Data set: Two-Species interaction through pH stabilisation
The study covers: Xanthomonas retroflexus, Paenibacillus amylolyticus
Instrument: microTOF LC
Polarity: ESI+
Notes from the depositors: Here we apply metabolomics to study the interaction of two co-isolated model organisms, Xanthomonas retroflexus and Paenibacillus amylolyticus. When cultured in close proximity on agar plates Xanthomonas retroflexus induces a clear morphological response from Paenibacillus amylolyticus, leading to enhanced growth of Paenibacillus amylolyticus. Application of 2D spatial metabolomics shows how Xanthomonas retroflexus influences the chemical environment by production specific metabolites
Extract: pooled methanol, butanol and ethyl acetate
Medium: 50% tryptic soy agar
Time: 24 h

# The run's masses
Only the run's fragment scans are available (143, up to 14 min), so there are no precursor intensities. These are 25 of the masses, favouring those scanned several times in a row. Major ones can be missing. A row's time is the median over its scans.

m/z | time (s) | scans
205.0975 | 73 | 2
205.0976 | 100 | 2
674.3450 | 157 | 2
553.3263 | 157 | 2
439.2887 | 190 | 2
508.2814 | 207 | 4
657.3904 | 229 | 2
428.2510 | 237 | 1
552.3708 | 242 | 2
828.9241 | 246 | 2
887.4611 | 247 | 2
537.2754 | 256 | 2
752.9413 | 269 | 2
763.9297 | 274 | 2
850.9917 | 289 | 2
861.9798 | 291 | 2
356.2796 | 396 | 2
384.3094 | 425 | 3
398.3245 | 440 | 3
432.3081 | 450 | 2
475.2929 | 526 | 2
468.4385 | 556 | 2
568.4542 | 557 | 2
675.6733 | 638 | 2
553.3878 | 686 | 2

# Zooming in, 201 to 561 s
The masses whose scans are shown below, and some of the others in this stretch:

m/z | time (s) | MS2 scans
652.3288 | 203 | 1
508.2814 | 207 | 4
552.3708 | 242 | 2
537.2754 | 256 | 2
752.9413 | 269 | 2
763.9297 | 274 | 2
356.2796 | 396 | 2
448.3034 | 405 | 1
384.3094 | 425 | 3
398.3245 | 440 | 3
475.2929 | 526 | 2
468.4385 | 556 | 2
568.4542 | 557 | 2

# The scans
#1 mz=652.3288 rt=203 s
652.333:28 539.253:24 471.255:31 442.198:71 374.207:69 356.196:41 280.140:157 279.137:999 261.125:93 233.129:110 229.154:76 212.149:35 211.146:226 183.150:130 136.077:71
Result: Likely formula C34H45N5O8 ([M+H]+, ion C34H46N5O8+). This scan alone may not settle the call.
Assigned peaks:
  652.333 precursor
  261.125 C14H17N2O3+
  233.129 C13H17N2O2+
  229.154 C11H21N2O3+
  211.146 C11H19N2O2+
  183.150 C10H19N2O+
  136.077 C8H10NO+
Ranked candidates for C34H45N5O8 [M+H]+:
  CC(C)CC(N)C(=O)N1CCCC1C(=O)NC(Cc1ccc(O)cc1)C(=O)N1CCCC1C(=O)NC(Cc1ccc(O)cc1)C(=O)O, p=0.33
  CCC(C)C(N)C(=O)N1CCCC1C(=O)NC(Cc1ccc(O)cc1)C(=O)N1CCCC1C(=O)NC(Cc1ccc(O)cc1)C(=O)O (in silico), p=0.04
  something else, p=0.63

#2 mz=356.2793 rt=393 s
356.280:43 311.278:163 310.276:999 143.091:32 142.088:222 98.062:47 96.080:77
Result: Tentative composition C20H38NO4+.
Assigned peaks:
  356.280 precursor
  310.276 C19H36NO2+ loss of CH2O2
  142.088 C7H12NO2+
  98.062 C5H8NO+
  96.080 C6H10N+

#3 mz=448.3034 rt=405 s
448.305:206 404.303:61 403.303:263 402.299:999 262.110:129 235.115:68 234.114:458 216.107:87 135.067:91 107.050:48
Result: Tentative composition C26H42NO5+.
Assigned peaks:
  448.305 precursor
  402.299 C25H40NO3+ loss of CH2O2
  262.110 C14H16NO4+
  234.114 C13H16NO3+
  135.067 C5H11O4+
  107.050 C7H7O+

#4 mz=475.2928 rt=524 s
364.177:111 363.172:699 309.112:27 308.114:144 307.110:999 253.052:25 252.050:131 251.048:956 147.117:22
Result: Likely formula C28H43O4P ([M+H]+, ion C28H44O4P+). Class: Organic phosphoric acids and derivatives.
Assigned peaks:
  363.172 C20H28O4P+
  307.110 C16H20O4P+

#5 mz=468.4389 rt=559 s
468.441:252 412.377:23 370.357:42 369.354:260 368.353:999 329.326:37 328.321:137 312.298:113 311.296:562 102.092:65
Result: Tentatively CCCCCCCCCCCCCCCCCC(=O)OCCN1C(C)(C)CC(O)CC1(C)C or a related isomer (C29H57NO3, [M+H]+). Class: Fatty Acyls.
Assigned peaks:
  468.441 precursor
  368.353 C23H46NO2+
  328.321 C20H42NO2+
  311.296 C20H39O2+
  102.092 C5H12NO+

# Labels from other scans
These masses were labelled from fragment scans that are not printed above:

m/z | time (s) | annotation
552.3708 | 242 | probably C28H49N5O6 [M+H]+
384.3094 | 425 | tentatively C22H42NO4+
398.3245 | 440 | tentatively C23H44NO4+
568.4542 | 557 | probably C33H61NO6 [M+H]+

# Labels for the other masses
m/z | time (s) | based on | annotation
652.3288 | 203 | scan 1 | probably C34H45N5O8 [M+H]+
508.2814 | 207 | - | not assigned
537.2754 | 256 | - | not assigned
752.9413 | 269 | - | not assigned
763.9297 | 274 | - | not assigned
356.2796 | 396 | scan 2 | tentatively C20H38NO4+
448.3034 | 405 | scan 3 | tentatively C26H42NO5+
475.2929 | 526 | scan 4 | probably C28H43O4P [M+H]+
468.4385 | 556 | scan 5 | tentatively CCCCCCCCCCCCCCCCCC(=O)OCCN1C(C)(C)CC(O)CC1(C)C or an isomer, C29H57NO3 [M+H]+, usually a lab contaminant